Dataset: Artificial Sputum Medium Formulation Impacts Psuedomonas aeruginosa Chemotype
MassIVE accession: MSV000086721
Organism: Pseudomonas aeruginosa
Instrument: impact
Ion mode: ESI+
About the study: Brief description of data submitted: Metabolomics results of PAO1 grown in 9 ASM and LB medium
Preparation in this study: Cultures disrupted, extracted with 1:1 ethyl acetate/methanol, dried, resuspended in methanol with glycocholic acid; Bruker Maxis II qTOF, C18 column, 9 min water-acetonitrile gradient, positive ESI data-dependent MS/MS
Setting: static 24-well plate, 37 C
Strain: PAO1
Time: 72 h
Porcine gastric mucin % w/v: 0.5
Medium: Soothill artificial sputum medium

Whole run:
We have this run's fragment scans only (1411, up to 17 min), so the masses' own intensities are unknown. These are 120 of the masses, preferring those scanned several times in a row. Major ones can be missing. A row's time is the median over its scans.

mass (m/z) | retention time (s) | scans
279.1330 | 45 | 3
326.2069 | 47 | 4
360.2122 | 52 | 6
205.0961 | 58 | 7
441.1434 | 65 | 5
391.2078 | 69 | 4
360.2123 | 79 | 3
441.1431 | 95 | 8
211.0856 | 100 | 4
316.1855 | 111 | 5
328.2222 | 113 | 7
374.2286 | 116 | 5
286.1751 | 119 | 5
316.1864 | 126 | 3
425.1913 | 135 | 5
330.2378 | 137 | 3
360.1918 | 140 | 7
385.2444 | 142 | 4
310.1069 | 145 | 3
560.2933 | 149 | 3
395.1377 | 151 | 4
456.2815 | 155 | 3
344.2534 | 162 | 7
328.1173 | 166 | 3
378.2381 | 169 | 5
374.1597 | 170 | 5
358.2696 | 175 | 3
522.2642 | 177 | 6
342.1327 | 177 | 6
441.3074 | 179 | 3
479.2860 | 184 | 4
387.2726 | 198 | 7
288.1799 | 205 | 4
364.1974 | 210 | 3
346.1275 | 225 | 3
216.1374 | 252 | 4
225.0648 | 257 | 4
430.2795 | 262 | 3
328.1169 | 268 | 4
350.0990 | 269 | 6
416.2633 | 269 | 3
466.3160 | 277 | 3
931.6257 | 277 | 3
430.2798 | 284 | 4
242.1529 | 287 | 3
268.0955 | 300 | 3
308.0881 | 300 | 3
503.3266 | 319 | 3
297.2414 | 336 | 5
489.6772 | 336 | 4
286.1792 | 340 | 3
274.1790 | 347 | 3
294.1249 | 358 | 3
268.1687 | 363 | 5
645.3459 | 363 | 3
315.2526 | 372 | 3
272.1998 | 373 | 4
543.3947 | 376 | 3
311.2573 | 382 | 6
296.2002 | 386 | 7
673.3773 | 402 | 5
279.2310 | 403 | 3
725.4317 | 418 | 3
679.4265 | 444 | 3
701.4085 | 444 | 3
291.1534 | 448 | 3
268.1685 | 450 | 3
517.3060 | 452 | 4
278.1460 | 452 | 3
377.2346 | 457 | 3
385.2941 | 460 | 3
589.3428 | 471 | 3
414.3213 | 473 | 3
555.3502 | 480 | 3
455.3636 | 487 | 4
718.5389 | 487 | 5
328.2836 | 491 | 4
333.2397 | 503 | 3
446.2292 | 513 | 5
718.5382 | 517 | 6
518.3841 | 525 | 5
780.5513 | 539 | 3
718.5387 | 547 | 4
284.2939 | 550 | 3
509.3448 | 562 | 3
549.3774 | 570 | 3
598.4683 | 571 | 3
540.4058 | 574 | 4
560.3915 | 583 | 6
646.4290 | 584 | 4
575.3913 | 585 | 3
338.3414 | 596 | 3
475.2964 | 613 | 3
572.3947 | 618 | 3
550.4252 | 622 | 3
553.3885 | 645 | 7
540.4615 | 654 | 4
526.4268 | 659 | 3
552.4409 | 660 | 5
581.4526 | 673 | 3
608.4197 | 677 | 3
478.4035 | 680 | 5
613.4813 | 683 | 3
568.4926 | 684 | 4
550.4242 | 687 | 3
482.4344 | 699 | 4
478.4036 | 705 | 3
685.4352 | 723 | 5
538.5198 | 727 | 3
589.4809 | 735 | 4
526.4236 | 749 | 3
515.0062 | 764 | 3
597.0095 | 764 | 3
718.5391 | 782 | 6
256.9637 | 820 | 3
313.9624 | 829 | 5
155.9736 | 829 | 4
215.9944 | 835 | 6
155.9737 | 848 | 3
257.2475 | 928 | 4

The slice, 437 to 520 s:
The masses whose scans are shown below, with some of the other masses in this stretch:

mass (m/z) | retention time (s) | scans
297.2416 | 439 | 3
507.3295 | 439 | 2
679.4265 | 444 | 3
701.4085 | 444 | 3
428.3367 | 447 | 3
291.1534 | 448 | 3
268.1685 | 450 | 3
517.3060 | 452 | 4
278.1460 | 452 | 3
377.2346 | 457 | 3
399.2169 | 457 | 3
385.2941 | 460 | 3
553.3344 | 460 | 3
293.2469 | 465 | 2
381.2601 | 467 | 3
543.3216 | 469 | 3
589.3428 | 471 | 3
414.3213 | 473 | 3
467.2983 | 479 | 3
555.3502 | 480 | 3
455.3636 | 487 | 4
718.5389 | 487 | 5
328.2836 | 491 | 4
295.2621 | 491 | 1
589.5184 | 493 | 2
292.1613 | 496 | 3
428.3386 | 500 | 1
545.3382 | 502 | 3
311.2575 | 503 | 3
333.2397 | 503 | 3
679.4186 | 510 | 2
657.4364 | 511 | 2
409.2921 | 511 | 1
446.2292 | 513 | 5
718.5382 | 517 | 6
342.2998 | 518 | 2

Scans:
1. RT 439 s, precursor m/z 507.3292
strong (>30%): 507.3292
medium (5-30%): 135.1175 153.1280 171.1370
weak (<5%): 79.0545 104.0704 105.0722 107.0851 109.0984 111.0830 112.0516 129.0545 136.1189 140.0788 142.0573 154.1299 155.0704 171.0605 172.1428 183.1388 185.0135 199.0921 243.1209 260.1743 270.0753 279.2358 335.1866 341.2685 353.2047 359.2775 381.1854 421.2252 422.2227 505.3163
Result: Fragments with one fitting formula: 155.0704 C8H11O3+, 153.1280 C10H17O+, 135.1175 C10H15+, 107.0851 C8H11+, 104.0704 C4H10NO2+, 79.0545 C6H7+.

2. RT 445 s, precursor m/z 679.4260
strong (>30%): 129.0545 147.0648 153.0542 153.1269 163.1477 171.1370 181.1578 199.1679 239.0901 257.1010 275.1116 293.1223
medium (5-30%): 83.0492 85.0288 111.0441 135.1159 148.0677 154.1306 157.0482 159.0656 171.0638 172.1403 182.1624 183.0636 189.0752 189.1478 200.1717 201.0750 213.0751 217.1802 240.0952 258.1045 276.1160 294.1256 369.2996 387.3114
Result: Tentatively CCCCCCCCCC(CC(=O)OC(CCCCCCC)CC(=O)O)OC1OC(C)C(O)C(O)C1OC1OC(C)C(O)C(O)C1O or a related isomer (C34H62O13, [M+H]+). Class: Fatty Acyls.
Peak formulas, by exact mass:
  83.0492: C5H7O+
  85.0288: C4H5O2+
  111.0441: C6H7O2+
  129.0545: C6H9O3+
  135.1159: C10H15+
  147.0648: C6H11O4+
  153.0542: C8H9O3+
  153.1269: C10H17O+
  157.0482: C7H9O4+
  159.0656: C7H11O4+
  163.1477: C12H19+
  171.0638: C8H11O4+
  171.1370: C10H19O2+
  181.1578: C12H21O+
  183.0636: C9H11O4+
  189.0752: C8H13O5+
  189.1478: C10H21O3+
  199.1679: C12H23O2+
  201.0750: C9H13O5+
  213.0751: C10H13O5+
  217.1802: C12H25O3+
  239.0901: C12H15O5+
  257.1010: C12H17O6+
  275.1116: C12H19O7+
  293.1223: C12H21O8+
  369.2996: C22H41O4+
  387.3114: C22H43O5+
Ranked candidates for C34H62O13 [M+H]+:
  CCCCCCCCCC(CC(=O)OC(CCCCCCC)CC(=O)O)OC1OC(C)C(O)C(O)C1OC1OC(C)C(O)C(O)C1O (0.18)
  CCCCCCCCCC(CC(=O)O)OC(=O)CC(CCCCCCC)OC1OC(C)C(O)C(O)C1OC1OC(C)C(O)C(O)C1O (0.14)
  other (0.68)

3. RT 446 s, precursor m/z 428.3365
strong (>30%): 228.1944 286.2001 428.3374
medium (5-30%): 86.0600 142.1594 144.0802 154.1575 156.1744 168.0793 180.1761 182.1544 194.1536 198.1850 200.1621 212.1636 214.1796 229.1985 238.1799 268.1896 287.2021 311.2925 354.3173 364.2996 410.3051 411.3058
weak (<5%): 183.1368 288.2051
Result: Ranked ion formulas (unconfirmed): C24H46NO5+ 0.56. Under C24H46NO5+: fragments: 311.2925 C20H39O2+, 286.2001 C15H28NO4+, 268.1896 C15H26NO3+, 238.1799 C14H24NO2+, 228.1944 C13H26NO2+, 214.1796 C12H24NO2+, 212.1636 C12H22NO2+, 198.1850 C12H24NO+, 194.1536 C12H20NO+, 183.1368 C11H19O2+, 182.1544 C11H20NO+, 168.0793 C12H10N+, 156.1744 C10H22N+, 154.1575 C10H20N+, 144.0802 C10H10N+, 142.1594 C9H20N+, 86.0600 C4H8NO+.

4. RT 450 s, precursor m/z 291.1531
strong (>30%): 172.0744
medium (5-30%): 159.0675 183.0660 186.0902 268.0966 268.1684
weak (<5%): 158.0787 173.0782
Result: Probably not a sample metabolite as such: calcium adduct ion, CaC12H29NO2S+.

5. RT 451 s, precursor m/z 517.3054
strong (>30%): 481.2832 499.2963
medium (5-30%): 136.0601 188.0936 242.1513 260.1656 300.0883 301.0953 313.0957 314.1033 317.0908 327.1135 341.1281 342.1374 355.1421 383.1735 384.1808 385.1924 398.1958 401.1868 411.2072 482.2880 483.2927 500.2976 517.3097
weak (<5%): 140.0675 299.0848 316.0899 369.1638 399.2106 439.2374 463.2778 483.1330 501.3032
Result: Mass differences fit H2O to 499.2963, 2 H2O to 481.2832.

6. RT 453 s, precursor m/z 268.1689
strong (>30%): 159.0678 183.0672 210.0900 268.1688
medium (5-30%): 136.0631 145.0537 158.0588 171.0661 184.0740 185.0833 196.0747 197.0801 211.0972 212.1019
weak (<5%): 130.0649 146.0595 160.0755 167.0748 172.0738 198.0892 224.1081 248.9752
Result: Likely formula C18H21NO ([M+H]+, ion C18H22NO+). Class: Quinolines and derivatives.
Peak formulas, by exact mass:
  130.0649: C9H8N+ (loss of C9H14O)
  158.0588: C10H8NO+ (loss of C8H14)
  159.0678: C10H9NO+•
  160.0755: C10H10NO+ (loss of C8H12)
  171.0661: C11H9NO+•
  172.0738: C11H10NO+ (loss of C7H12)
  183.0672: C12H9NO+•
  185.0833: C12H11NO+•
  196.0747: C13H10NO+ (loss of C5H12)
  198.0892: C13H12NO+ (loss of C5H10)
  210.0900: C14H12NO+ (loss of C4H10)
  211.0972: C14H13NO+•
  268.1688: C18H22NO+ (precursor)
Ranked candidates for C18H21NO [M+H]+:
  CCCCCC=CC=Cc1cc(=O)c2ccccc2[nH]1 (in silico) (0.11)
  CCCCC=C1CC1c1[nH]c2ccccc2c(=O)c1C (0.05)
  other (0.84)

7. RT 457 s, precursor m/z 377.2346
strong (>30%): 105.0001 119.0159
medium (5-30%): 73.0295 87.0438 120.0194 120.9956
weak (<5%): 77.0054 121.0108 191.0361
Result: Likely formula C19H36O5S ([M+H]+, ion C19H37O5S+). Class: Carboxylic acids and derivatives.
Peak formulas, by exact mass:
  77.0054: C2H5OS+
  87.0438: C4H7O2+
  105.0001: C3H5O2S+
  119.0159: C4H7O2S+
  120.9956: C3H5O3S+
  121.0108: C7H5S+
  191.0361: C7H11O4S+ (loss of C12H26O)

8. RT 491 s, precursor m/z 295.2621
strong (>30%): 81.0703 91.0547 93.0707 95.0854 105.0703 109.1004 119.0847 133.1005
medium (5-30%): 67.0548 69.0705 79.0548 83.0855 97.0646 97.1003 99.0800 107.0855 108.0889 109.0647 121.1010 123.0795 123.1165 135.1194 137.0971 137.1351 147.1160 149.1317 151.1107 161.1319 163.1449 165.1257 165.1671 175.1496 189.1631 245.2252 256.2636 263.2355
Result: The ion is C19H35O2+. Class: Fatty Acyls.
Peak formulas, by exact mass:
  67.0548: C5H7+
  69.0705: C5H9+
  79.0548: C6H7+
  81.0703: C6H9+
  83.0855: C6H11+
  91.0547: C7H7+
  93.0707: C7H9+
  95.0854: C7H11+
  97.0646: C6H9O+ (loss of C13H26O)
  97.1003: C7H13+ (loss of C12H22O2)
  99.0800: C6H11O+ (loss of C13H24O)
  105.0703: C8H9+
  107.0855: C8H11+ (loss of C11H24O2)
  109.0647: C7H9O+ (loss of C12H26O)
  109.1004: C8H13+ (loss of C11H22O2)
  119.0847: C9H11+
  121.1010: C9H13+ (loss of C10H22O2)
  123.0795: C8H11O+ (loss of C11H24O)
  123.1165: C9H15+ (loss of C10H20O2)
  133.1005: C10H13+
  147.1160: C11H15+
  149.1317: C11H17+ (loss of C8H18O2)
  151.1107: C10H15O+ (loss of C9H20O)
  161.1319: C12H17+
  165.1257: C11H17O+ (loss of C8H18O)
  245.2252: C18H29+
  263.2355: C18H31O+ (loss of CH4O)

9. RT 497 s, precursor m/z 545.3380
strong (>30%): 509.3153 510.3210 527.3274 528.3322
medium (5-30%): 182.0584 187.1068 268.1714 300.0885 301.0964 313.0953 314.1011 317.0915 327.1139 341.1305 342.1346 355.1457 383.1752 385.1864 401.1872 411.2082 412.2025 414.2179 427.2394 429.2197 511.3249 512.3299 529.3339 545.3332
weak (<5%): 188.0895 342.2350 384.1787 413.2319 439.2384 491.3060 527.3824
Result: Mass differences fit H2O to 527.3274, 2 H2O to 509.3153.

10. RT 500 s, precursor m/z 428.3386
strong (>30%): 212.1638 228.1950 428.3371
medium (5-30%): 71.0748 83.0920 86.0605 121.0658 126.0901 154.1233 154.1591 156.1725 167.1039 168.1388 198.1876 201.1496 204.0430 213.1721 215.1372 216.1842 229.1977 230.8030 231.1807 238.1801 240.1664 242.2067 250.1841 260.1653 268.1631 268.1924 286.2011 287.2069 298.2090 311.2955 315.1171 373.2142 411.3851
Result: Fragments with one fitting formula: 168.1388 C10H18NO+, 154.1591 C10H20N+, 86.0605 C4H8NO+. Ranked ion formulas (unconfirmed): C24H46NO5+ 0.13.

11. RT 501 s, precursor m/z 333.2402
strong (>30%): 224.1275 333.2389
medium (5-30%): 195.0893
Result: The ion is C19H34NaO3+. This ion alone may not settle the call. Some main peaks are unassigned, so the spectrum may be mixed.

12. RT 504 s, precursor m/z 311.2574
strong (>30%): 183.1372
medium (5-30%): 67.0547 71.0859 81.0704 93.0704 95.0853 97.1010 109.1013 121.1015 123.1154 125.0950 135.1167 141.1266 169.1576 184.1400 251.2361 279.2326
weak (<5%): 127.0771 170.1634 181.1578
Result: Likely formula C19H34O3 ([M+H]+, ion C19H35O3+).
Peak formulas, by exact mass:
  67.0547: C5H7+
  71.0859: C5H11+
  81.0704: C6H9+
  93.0704: C7H9+
  95.0853: C7H11+
  97.1010: C7H13+
  109.1013: C8H13+
  121.1015: C9H13+ (loss of C10H22O3)
  123.1154: C9H15+ (loss of C10H20O3)
  125.0950: C8H13O+ (loss of C11H22O2)
  135.1167: C10H15+ (loss of C9H20O3)
  141.1266: C9H17O+ (loss of C10H18O2)
  169.1576: C11H21O+ (loss of C8H14O2)
  181.1578: C12H21O+ (loss of C7H14O2)
  183.1372: C11H19O2+ (loss of C8H16O)
  251.2361: C17H31O+ (loss of C2H4O2)
  279.2326: C18H31O2+ (loss of CH4O)

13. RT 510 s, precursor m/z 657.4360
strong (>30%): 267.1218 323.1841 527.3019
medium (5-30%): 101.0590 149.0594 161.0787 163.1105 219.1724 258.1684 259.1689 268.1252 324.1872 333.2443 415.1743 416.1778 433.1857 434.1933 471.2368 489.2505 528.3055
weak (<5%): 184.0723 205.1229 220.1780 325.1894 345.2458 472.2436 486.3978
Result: Tentatively CC(C)(C)c1cc(CCC(=O)OCC(CO)(CO)COC(=O)CCc2cc(C(C)(C)C)c(O)c(C(C)(C)C)c2)cc(C(C)(C)C)c1O (C39H60O8, [M+H]+).
Peak formulas, by exact mass:
  101.0590: C5H9O2+
  149.0594: C9H9O2+
  163.1105: C11H15O+
  205.1229: C13H17O2+
  219.1724: C15H23O+
  259.1689: C17H23O2+
  267.1218: C14H19O5+
  323.1841: C18H27O5+
  415.1743: C23H27O7+
  433.1857: C23H29O8+
  471.2368: C27H35O7+ (loss of C12H26O)
  527.3019: C31H43O7+ (loss of C8H18O)
Ranked candidates for C39H60O8 [M+H]+:
  CC(C)(C)c1cc(CCC(=O)OCC(CO)(CO)COC(=O)CCc2cc(C(C)(C)C)c(O)c(C(C)(C)C)c2)cc(C(C)(C)C)c1O (0.64)
  CC(C)(C)c1cc(CCC(=O)OCC(C)(COC(=O)CCc2cc(C(C)(C)C)c(O)c(C(C)(C)C)c2)C(O)O)cc(C(C)(C)C)c1O (0.07)
  other (0.29)

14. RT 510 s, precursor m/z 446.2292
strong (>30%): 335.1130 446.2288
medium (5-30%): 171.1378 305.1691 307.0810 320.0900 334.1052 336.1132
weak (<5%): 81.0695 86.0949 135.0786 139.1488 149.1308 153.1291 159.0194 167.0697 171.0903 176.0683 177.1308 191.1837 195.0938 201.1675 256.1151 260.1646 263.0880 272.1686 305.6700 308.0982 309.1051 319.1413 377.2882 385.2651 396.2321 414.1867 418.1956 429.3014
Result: Fragments with one fitting formula: 139.1488 C10H19+, 81.0695 C6H9+.

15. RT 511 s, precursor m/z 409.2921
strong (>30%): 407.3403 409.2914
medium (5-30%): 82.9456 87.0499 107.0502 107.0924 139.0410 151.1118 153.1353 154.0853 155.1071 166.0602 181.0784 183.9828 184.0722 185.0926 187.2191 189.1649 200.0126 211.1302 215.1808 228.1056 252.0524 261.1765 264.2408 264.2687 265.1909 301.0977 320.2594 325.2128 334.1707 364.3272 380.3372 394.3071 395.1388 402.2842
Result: Best ion formula, uncertain: C22H42NaO5+. A better scan would help confirm this.

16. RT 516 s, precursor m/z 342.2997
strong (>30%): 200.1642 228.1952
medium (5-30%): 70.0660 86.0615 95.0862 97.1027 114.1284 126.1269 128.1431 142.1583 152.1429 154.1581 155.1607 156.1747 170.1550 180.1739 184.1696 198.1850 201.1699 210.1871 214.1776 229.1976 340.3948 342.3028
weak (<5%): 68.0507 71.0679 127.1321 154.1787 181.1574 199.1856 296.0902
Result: Ranked ion formulas (unconfirmed): C20H40NO3+ 0.87. If right, neutral C20H39NO3, [M+H]+. Under C20H40NO3+: fragments: 228.1952 C13H26NO2+, 200.1642 C11H22NO2+, 198.1850 C12H24NO+, 184.1696 C11H22NO+, 181.1574 C12H21O+, 180.1739 C12H22N+, 156.1747 C10H22N+, 154.1581 C10H20N+, 152.1429 C10H18N+, 142.1583 C9H20N+, 128.1431 C8H18N+, 126.1269 C8H16N+, 114.1284 C7H16N+, 95.0862 C7H11+, 70.0660 C4H8N+.

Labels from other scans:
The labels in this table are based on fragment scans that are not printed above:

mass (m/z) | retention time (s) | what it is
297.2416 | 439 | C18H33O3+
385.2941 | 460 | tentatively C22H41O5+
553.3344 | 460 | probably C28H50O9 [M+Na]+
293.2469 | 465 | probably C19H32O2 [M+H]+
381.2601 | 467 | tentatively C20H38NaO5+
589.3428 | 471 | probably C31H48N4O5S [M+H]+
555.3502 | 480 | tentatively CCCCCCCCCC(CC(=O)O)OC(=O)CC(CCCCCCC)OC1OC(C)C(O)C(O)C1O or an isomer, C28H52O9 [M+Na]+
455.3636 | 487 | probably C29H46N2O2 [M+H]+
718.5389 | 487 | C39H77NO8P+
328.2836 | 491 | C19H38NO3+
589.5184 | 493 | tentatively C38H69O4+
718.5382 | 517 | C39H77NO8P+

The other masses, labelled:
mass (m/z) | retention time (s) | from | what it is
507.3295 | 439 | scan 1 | not assigned
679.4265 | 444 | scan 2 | tentatively CCCCCCCCCC(CC(=O)OC(CCCCCCC)CC(=O)O)OC1OC(C)C(O)C(O)C1OC1OC(C)C(O)C(O)C1O or an isomer, C34H62O13 [M+H]+
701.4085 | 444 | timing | probably [M+Na]+ of the molecule that gives 679.4265 (C34H62O13)
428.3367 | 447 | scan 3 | not assigned
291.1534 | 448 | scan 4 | probably a calcium adduct ion
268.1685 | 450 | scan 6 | probably C18H21NO [M+H]+
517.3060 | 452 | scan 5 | not assigned
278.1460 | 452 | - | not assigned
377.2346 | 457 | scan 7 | probably C19H36O5S [M+H]+
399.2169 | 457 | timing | probably [M+Na]+ of the molecule that gives 377.2346 (C19H36O5S)
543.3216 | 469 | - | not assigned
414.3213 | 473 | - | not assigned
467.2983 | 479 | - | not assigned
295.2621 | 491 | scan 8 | C19H35O2+
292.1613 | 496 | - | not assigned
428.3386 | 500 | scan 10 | not assigned
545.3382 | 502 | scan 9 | not assigned
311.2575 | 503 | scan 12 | probably C19H34O3 [M+H]+
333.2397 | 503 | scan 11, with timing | probably [M+Na]+ of the molecule that gives 311.2575 (C19H34O3)
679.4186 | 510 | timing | probably [M+Na]+ of the molecule that gives 657.4364 (C39H60O8), usually a lab contaminant
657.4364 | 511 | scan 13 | tentatively CC(C)(C)c1cc(CCC(=O)OCC(CO)(CO)COC(=O)CCc2cc(C(C)(C)C)c(O)c(C(C)(C)C)c2)cc(C(C)(C)C)c1O, C39H60O8 [M+H]+, usually a lab contaminant
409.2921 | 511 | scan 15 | tentatively C22H42NaO5+
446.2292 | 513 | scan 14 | not assigned
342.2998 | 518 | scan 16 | not assigned

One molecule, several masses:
- At 444 s, 2 masses probably come from one molecule, tentatively CCCCCCCCCC(CC(=O)OC(CCCCCCC)CC(=O)O)OC1OC(C)C(O)C(O)C1OC1OC(C)C(O)C(O)C1O or an isomer (C34H62O13): 679.4265 [M+H]+ and 701.4085 [M+Na]+.
- At 457 s, 2 masses probably come from one molecule, C19H36O5S: 377.2346 [M+H]+ and 399.2169 [M+Na]+.
- At 503 s, 2 masses probably come from one molecule, C19H34O3: 311.2575 [M+H]+ and 333.2397 [M+Na]+.
- At 511 s, 2 masses probably come from one molecule, tentatively CC(C)(C)c1cc(CCC(=O)OCC(CO)(CO)COC(=O)CCc2cc(C(C)(C)C)c(O)c(C(C)(C)C)c2)cc(C(C)(C)C)c1O (C39H60O8), usually a lab contaminant: 657.4364 [M+H]+ and 679.4186 [M+Na]+.